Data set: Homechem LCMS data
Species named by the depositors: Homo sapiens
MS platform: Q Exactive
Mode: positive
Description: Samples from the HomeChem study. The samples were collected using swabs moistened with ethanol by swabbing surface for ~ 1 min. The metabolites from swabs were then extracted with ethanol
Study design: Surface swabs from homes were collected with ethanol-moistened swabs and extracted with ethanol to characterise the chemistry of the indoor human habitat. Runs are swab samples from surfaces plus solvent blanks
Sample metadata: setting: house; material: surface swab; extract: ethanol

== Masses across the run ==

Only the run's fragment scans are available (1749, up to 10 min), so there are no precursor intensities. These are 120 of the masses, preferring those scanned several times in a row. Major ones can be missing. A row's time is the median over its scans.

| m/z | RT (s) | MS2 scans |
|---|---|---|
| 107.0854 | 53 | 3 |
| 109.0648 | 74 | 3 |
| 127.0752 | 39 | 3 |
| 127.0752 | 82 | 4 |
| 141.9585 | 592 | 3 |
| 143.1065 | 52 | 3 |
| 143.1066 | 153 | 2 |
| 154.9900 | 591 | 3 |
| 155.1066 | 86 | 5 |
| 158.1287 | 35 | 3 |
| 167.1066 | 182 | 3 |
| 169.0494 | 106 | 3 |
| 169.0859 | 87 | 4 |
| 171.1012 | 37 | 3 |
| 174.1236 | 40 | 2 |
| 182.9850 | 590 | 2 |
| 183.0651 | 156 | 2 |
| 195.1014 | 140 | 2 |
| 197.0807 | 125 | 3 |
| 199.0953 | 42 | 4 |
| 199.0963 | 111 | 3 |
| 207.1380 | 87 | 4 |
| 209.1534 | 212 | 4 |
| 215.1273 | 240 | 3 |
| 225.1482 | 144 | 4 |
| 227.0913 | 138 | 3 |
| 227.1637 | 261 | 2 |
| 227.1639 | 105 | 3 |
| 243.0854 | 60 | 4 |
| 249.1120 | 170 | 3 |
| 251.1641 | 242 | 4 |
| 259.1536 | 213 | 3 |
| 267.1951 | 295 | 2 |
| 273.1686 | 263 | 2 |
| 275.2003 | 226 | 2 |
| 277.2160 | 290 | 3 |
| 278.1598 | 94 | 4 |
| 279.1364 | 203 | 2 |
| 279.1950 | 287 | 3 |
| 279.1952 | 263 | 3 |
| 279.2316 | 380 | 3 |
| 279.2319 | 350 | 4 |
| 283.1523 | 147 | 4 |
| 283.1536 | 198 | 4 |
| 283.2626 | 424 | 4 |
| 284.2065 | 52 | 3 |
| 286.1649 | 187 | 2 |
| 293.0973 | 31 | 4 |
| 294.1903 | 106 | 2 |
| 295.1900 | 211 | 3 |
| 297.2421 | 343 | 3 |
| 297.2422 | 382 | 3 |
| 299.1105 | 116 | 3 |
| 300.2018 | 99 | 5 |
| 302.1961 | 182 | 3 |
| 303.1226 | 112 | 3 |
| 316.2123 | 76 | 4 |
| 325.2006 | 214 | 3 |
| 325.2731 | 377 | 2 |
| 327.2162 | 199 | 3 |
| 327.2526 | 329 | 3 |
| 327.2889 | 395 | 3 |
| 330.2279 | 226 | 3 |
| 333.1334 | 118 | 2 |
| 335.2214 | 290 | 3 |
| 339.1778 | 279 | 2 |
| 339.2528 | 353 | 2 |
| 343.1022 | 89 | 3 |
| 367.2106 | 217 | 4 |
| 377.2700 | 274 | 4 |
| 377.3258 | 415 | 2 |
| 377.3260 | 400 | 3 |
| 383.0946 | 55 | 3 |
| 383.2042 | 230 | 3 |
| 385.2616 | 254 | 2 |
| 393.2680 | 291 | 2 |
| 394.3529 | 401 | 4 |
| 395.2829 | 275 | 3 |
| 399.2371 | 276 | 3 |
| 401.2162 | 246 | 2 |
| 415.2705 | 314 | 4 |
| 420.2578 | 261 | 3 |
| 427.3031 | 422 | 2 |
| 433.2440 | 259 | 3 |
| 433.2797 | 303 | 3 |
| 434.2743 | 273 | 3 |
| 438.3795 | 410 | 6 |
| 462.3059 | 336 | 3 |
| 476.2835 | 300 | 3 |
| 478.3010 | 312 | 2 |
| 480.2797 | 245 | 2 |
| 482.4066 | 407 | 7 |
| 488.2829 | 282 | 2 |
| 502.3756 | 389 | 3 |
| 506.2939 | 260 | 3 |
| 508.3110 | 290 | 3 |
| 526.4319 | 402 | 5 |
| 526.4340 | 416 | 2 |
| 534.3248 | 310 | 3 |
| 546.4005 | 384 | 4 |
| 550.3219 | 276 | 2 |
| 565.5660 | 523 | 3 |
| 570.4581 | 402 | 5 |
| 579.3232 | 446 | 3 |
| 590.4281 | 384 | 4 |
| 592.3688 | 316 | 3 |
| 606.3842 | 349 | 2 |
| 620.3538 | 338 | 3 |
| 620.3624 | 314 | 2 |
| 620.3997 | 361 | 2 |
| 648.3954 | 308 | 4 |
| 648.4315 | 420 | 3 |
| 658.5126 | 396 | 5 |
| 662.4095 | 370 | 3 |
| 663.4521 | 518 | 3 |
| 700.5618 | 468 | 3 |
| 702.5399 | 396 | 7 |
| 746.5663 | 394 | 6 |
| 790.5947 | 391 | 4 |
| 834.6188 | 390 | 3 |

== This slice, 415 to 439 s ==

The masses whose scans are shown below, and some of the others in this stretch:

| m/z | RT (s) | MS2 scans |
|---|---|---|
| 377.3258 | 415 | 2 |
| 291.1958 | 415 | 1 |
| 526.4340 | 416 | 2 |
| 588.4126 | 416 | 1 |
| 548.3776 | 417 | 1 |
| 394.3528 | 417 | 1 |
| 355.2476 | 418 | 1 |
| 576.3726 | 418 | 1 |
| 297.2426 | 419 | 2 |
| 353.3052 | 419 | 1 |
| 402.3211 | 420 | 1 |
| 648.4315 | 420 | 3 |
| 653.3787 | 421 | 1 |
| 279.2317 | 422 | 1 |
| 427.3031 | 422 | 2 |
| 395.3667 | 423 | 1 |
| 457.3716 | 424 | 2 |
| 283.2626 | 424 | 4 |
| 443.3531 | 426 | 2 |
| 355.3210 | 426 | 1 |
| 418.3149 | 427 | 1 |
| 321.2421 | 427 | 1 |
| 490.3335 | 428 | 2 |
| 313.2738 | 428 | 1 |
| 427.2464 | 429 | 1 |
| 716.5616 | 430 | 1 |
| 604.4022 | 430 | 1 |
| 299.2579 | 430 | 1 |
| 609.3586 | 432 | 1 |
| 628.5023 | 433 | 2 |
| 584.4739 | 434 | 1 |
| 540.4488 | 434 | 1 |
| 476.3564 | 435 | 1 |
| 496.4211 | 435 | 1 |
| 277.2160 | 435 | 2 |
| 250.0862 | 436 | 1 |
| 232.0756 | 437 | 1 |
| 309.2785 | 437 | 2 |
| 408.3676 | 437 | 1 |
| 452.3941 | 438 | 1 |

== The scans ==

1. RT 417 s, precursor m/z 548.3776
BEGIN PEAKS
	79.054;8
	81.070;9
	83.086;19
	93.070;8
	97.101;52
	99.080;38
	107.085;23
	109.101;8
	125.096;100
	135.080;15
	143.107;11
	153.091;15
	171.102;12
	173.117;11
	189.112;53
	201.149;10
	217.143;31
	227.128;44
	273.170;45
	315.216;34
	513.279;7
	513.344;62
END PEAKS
Ion formula probably C28H54NO9+. This scan alone may not settle the call.
Assigned peaks:
- m/z 79.054 C6H7+
- m/z 81.070 C6H9+
- m/z 83.086 C6H11+
- m/z 93.070 C7H9+
- m/z 97.101 C7H13+
- m/z 99.080 C6H11O+
- m/z 107.085 C8H11+
- m/z 109.101 C8H13+
- m/z 143.107 C8H15O2+
- m/z 153.091 C9H13O2+
- m/z 171.102 C9H15O3+
- m/z 173.117 C9H17O3+
- m/z 189.112 C9H17O4+
- m/z 201.149 C11H21O3+
- m/z 217.143 C11H21O4+
- m/z 227.128 C12H19O4+
- m/z 273.170 C14H25O5+
- m/z 315.216 C17H31O5+
- m/z 513.344 C28H49O8+ loss of H2O + NH3

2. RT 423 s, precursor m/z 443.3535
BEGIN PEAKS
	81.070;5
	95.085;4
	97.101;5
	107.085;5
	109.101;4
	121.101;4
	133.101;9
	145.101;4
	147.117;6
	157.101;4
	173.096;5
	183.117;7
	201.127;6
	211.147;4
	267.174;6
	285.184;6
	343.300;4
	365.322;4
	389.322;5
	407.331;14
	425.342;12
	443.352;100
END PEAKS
Ion formula probably C29H47O3+. This scan alone may not settle the call.
Assigned peaks:
- m/z 81.070 C6H9+
- m/z 95.085 C7H11+
- m/z 97.101 C7H13+
- m/z 107.085 C8H11+
- m/z 109.101 C8H13+
- m/z 133.101 C10H13+
- m/z 145.101 C11H13+
- m/z 147.117 C11H15+
- m/z 157.101 C12H13+
- m/z 173.096 C12H13O+
- m/z 183.117 C14H15+
- m/z 201.127 C14H17O+
- m/z 211.147 C16H19+
- m/z 285.184 C19H25O2+
- m/z 343.300 C24H39O+
- m/z 407.331 C29H43O+ loss of 2 H2O
- m/z 425.342 C29H45O2+ loss of H2O
- m/z 443.352 C29H47O3+ precursor

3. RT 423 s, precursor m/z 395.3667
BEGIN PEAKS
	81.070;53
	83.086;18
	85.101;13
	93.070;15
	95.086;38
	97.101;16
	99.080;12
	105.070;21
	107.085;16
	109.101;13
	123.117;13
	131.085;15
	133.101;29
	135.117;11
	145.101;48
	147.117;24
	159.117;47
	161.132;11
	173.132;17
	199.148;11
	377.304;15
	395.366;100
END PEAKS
Likely formula C29H50O2 ([M+H-2H2O]+, ion C29H47+). Likely class: Steroids and steroid derivatives.
Assigned peaks:
- m/z 81.070 C6H9+
- m/z 83.086 C6H11+
- m/z 85.101 C6H13+
- m/z 93.070 C7H9+
- m/z 95.086 C7H11+
- m/z 97.101 C7H13+
- m/z 105.070 C8H9+
- m/z 107.085 C8H11+
- m/z 109.101 C8H13+
- m/z 123.117 C9H15+
- m/z 131.085 C10H11+
- m/z 133.101 C10H13+
- m/z 135.117 C10H15+
- m/z 145.101 C11H13+
- m/z 147.117 C11H15+
- m/z 159.117 C12H15+
- m/z 161.132 C12H17+
- m/z 173.132 C13H17+
- m/z 199.148 C15H19+
- m/z 395.366 C29H47+ precursor

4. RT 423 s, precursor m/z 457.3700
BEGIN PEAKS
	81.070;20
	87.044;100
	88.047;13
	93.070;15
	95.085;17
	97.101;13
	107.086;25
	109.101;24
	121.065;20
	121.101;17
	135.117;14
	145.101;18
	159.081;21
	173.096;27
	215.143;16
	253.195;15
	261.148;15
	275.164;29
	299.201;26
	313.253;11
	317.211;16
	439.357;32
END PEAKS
Low-mass fragments fit 145.101 C11H13+, 135.117 C10H15+, 121.065 C8H9O+, 109.101 C8H13+, 107.086 C8H11+, 97.101 C7H13+, 95.085 C7H11+, 93.070 C7H9+, 87.044 C4H7O2+, 81.070 C6H9+.

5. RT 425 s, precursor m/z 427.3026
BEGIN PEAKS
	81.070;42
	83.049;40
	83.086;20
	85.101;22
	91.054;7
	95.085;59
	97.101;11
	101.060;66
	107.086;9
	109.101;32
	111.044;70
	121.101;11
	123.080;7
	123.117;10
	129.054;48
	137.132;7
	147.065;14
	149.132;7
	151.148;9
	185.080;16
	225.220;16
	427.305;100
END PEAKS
Low-mass fragments fit 151.148 C11H19+, 149.132 C11H17+, 137.132 C10H17+, 129.054 C6H9O3+, 123.117 C9H15+, 111.044 C6H7O2+, 109.101 C8H13+, 107.086 C8H11+, 101.060 C5H9O2+, 97.101 C7H13+, 95.085 C7H11+, 91.054 C7H7+, 85.101 C6H13+, 83.086 C6H11+, 83.049 C5H7O+, 81.070 C6H9+. Ranked ion formulas (unconfirmed): C22H44NaO6+ 0.11.

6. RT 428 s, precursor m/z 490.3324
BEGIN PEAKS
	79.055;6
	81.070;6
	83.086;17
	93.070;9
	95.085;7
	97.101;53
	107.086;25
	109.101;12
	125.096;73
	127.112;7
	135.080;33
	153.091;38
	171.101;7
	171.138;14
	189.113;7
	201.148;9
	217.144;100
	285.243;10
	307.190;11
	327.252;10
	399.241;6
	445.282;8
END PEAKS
Low-mass fragments fit 171.138 C10H19O2+, 171.101 C9H15O3+, 127.112 C8H15O+, 109.101 C8H13+, 107.086 C8H11+, 97.101 C7H13+, 95.085 C7H11+, 93.070 C7H9+, 83.086 C6H11+, 81.070 C6H9+, 79.055 C6H7+.

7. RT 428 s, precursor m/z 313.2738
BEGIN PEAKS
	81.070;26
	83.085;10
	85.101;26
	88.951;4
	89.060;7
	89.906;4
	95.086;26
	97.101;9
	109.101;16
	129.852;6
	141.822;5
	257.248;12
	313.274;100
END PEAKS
Likely the lipid MG 16:0 (C19H38O4, [M+H-H2O]+).
Assigned peaks:
- m/z 81.070 C6H9+
- m/z 83.085 C6H11+
- m/z 85.101 C6H13+
- m/z 95.086 C7H11+
- m/z 97.101 C7H13+
- m/z 109.101 C8H13+
- m/z 257.248 C16H33O2+ loss of C3H4O
- m/z 313.274 C19H37O3+ precursor

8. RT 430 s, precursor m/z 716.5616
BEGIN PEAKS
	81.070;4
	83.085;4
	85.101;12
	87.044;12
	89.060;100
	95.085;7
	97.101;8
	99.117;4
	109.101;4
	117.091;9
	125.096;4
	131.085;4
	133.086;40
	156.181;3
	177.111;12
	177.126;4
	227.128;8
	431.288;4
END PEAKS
Low-mass fragments fit 133.086 C6H13O3+, 117.091 C6H13O2+, 97.101 C7H13+, 95.085 C7H11+, 89.060 C4H9O2+, 87.044 C4H7O2+, 85.101 C6H13+. Commonly read as 133.086 (polyethylene glycol unit), 89.060 (polyethylene glycol unit), though other structures fit.

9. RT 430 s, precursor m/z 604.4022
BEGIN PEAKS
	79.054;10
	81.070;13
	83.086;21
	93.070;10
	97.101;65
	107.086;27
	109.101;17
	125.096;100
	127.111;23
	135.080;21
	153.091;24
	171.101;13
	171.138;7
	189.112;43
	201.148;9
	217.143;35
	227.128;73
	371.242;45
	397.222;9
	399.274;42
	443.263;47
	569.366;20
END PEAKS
Likely formula C31H54O10 ([M+NH4]+, ion C31H58NO10+).
Assigned peaks:
- m/z 79.054 C6H7+
- m/z 81.070 C6H9+
- m/z 83.086 C6H11+
- m/z 93.070 C7H9+
- m/z 97.101 C7H13+
- m/z 107.086 C8H11+
- m/z 109.101 C8H13+
- m/z 127.111 C8H15O+
- m/z 153.091 C9H13O2+
- m/z 171.101 C9H15O3+
- m/z 171.138 C10H19O2+
- m/z 189.112 C9H17O4+
- m/z 201.148 C11H21O3+
- m/z 217.143 C11H21O4+
- m/z 227.128 C12H19O4+
- m/z 371.242 C20H35O6+
- m/z 399.274 C22H39O6+
- m/z 443.263 C23H39O8+
- m/z 569.366 C31H53O9+ loss of H2O + NH3

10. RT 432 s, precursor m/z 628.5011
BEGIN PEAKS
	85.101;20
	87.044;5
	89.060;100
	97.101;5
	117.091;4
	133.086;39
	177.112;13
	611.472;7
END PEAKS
Tentatively CCCCCCCCCCCCCCOCCOCCOCCOCCOCCOCCOCCOCCOCCO or a related isomer (C32H66O10, [M+NH4]+). Likely class: Organooxygen compounds.
Assigned peaks:
- m/z 85.101 C6H13+
- m/z 87.044 C4H7O2+
- m/z 89.060 C4H9O2+
- m/z 97.101 C7H13+
- m/z 117.091 C6H13O2+
- m/z 133.086 C6H13O3+
- m/z 177.112 C8H17O4+
- m/z 611.472 C32H67O10+ loss of NH3

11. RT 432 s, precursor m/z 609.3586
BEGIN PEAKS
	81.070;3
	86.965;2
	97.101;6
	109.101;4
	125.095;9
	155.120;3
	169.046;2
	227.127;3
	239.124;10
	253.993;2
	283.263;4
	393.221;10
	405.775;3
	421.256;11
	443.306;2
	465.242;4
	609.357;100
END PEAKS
Appears at about the same time as scan 9, and together they fit one molecule, C31H54O10, as [M+NH4]+ there and [M+Na]+ here. That would make the ion C31H54NaO10+.
Assigned peaks:
- m/z 81.070 C6H9+
- m/z 97.101 C7H13+
- m/z 109.101 C8H13+
- m/z 169.046 C6H10NaO4+
- m/z 227.127 C12H19O4+
- m/z 283.263 C18H35O2+
- m/z 421.256 C22H38NaO6+
- m/z 609.357 C31H54NaO10+ precursor

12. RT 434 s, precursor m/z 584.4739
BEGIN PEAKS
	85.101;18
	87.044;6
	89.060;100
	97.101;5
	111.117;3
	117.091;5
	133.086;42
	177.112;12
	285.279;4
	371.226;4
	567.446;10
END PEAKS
Tentatively CCCCCCCCCCCCCCOCCOCCOCCOCCOCCOCCOCCOCCO or a related isomer (C30H62O9, [M+NH4]+).
Assigned peaks:
- m/z 85.101 C6H13+
- m/z 87.044 C4H7O2+
- m/z 89.060 C4H9O2+
- m/z 97.101 C7H13+
- m/z 117.091 C6H13O2+
- m/z 133.086 C6H13O3+
- m/z 177.112 C8H17O4+
- m/z 285.279 C18H37O2+
- m/z 567.446 C30H63O9+ loss of NH3

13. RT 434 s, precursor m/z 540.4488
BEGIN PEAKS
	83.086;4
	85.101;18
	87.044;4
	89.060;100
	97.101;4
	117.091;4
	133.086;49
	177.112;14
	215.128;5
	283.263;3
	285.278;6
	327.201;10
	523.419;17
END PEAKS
Tentatively CCCCCCCCCCCCCCOCCOCCOCCOCCOCCOCCOCCO or a related isomer (C28H58O8, [M+NH4]+). Likely class: Organooxygen compounds.
Assigned peaks:
- m/z 85.101 C6H13+
- m/z 97.101 C7H13+
- m/z 215.128 C11H19O4+
- m/z 285.278 C18H37O2+
- m/z 327.201 C14H31O8+
- m/z 523.419 C28H59O8+ loss of NH3

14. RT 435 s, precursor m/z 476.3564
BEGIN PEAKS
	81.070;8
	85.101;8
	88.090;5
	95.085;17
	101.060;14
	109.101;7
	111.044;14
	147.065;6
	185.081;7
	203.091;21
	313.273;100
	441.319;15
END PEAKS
Ion formula probably C25H50NO7+.
Assigned peaks:
- m/z 81.070 C6H9+
- m/z 85.101 C6H13+
- m/z 95.085 C7H11+
- m/z 101.060 C5H9O2+
- m/z 109.101 C8H13+
- m/z 111.044 C6H7O2+
- m/z 147.065 C6H11O4+
- m/z 185.081 C9H13O4+
- m/z 203.091 C9H15O5+
- m/z 313.273 C19H37O3+

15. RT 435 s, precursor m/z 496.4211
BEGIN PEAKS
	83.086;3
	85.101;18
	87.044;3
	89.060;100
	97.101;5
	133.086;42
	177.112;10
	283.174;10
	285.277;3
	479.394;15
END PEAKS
Tentatively 3,6,9,12,15,18-Hexaoxadotriacontan-1-ol, CCCCCCCCCCCCCCOCCOCCOCCOCCOCCOCCO or a related isomer (C26H54O7, [M+NH4]+). Likely class: Organooxygen compounds.
Assigned peaks:
- m/z 85.101 C6H13+
- m/z 97.101 C7H13+
- m/z 283.174 C12H27O7+
- m/z 479.394 C26H55O7+ loss of NH3

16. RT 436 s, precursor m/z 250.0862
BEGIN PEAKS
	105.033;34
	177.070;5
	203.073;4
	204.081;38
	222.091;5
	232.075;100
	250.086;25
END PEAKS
Tentatively 2-Cyano-3,3-diphenylacrylic acid, N#CC(C(=O)O)=C(c1ccccc1)c1ccccc1 (C16H11NO2, [M+H]+).
Assigned peaks:
- m/z 105.033 C7H5O+
- m/z 177.070 C14H9+ loss of C2H3NO2
- m/z 204.081 C15H10N+ loss of CH2O2
- m/z 222.091 C15H12NO+ loss of CO
- m/z 232.075 C16H10NO+ loss of H2O
- m/z 250.086 C16H12NO2+ precursor
Ranked candidates for C16H11NO2 [M+H]+:
- 68% 2-Cyano-3,3-diphenylacrylic acid, N#CC(C(=O)O)=C(c1ccccc1)c1ccccc1
- 32% other

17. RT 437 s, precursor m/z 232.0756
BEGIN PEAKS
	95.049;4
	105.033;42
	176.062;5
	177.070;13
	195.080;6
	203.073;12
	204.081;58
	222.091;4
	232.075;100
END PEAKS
Comes out with scan 16, and the two masses fit one molecule, C16H11NO2, as [M+H]+ there and [M+H-H2O]+ here. Likely 2-Cyano-3,3-diphenylacrylic acid, N#CC(C(=O)O)=C(c1ccccc1)c1ccccc1 (C16H11NO2, [M+H-H2O]+). Likely class: Benzene and substituted derivatives.
Assigned peaks:
- m/z 105.033 C7H5O+
- m/z 177.070 C14H9+ loss of C2HNO
- m/z 203.073 C15H9N+•
- m/z 204.081 C15H10N+ loss of CO
- m/z 232.075 C16H10NO+ precursor
Ranked candidates for C16H11NO2 [M+H-H2O]+:
- 80% 2-Cyano-3,3-diphenylacrylic acid, N#CC(C(=O)O)=C(c1ccccc1)c1ccccc1
- 20% other

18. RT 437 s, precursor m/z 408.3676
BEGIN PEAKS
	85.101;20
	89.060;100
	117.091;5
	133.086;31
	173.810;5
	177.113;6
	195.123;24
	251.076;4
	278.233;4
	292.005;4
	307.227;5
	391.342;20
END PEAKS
Tentatively 2-[2-[2-(2-tetradecoxyethoxy)ethoxy]ethoxy]ethanol, CCCCCCCCCCCCCCOCCOCCOCCOCCO or a related isomer (C22H46O5, [M+NH4]+). Likely class: Organooxygen compounds.
Assigned peaks:
- m/z 85.101 C6H13+
- m/z 117.091 C6H13O2+
- m/z 195.123 C8H19O5+
- m/z 278.233 C14H32NO4+
- m/z 391.342 C22H47O5+ loss of NH3

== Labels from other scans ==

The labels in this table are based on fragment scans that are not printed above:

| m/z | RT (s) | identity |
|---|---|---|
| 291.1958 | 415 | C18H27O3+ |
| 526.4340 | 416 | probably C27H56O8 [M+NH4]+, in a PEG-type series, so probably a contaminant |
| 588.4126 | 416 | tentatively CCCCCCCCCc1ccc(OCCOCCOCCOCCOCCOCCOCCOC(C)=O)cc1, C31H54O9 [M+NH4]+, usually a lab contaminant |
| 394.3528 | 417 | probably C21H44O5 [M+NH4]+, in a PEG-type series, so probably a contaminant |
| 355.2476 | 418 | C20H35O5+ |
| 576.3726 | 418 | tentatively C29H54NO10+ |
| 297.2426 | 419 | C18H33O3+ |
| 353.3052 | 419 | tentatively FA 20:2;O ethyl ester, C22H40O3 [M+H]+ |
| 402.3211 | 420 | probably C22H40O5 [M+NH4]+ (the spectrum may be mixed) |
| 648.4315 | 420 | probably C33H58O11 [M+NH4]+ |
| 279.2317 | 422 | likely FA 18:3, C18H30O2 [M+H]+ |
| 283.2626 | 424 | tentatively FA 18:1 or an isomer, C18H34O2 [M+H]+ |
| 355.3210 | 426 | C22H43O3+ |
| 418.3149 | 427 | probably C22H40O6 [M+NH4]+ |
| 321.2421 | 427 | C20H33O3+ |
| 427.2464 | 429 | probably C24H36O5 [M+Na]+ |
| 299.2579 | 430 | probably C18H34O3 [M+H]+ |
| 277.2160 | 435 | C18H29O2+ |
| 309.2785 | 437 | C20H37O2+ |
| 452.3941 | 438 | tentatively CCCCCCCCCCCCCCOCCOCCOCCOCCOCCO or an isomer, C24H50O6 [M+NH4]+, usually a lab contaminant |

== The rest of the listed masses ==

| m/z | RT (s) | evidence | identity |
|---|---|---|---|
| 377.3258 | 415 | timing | probably [M+H]+ of the molecule that gives 394.3528 (C21H44O5), in a PEG-type series, so probably a contaminant |
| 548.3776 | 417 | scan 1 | tentatively C28H54NO9+ |
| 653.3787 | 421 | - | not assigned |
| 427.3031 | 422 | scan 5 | not assigned |
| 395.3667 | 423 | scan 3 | probably C29H50O2 [M+H-2H2O]+ |
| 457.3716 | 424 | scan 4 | not assigned |
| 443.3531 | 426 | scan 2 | tentatively C29H47O3+ |
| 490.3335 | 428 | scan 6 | not assigned |
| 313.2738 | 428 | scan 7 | likely MG 16:0, C19H38O4 [M+H-H2O]+ |
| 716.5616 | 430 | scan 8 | not assigned |
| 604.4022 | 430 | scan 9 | probably C31H54O10 [M+NH4]+ |
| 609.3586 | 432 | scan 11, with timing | probably [M+Na]+ of the molecule that gives 604.4022 (C31H54O10) |
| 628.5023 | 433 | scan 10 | tentatively CCCCCCCCCCCCCCOCCOCCOCCOCCOCCOCCOCCOCCOCCO or an isomer, C32H66O10 [M+NH4]+, usually a lab contaminant |
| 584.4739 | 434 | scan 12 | tentatively CCCCCCCCCCCCCCOCCOCCOCCOCCOCCOCCOCCOCCO or an isomer, C30H62O9 [M+NH4]+, usually a lab contaminant |
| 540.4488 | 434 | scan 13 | tentatively CCCCCCCCCCCCCCOCCOCCOCCOCCOCCOCCOCCO or an isomer, C28H58O8 [M+NH4]+, usually a lab contaminant |
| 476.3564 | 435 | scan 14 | tentatively C25H50NO7+ |
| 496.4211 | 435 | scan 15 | tentatively 3,6,9,12,15,18-Hexaoxadotriacontan-1-ol or an isomer, C26H54O7 [M+NH4]+, usually a lab contaminant |
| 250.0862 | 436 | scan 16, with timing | probably [M+H]+ of the molecule that gives 232.0756 (likely 2-Cyano-3,3-diphenylacrylic acid) |
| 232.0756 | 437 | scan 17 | likely 2-Cyano-3,3-diphenylacrylic acid, C16H11NO2 [M+H-H2O]+ |
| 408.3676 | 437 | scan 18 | tentatively 2-[2-[2-(2-tetradecoxyethoxy)ethoxy]ethoxy]ethanol or an isomer, C22H46O5 [M+NH4]+, usually a lab contaminant |

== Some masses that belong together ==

- At 417 s, 2 masses probably come from one molecule, C21H44O5, in a PEG-type series, so probably a contaminant: 394.3528 [M+NH4]+ and 377.3258 [M+H]+.
- At 430 s, 2 masses probably come from one molecule, C31H54O10: 604.4022 [M+NH4]+ and 609.3586 [M+Na]+.
- At 437 s, 2 masses probably come from one molecule, likely 2-Cyano-3,3-diphenylacrylic acid (C16H11NO2): 232.0756 [M+H-H2O]+ and 250.0862 [M+H]+.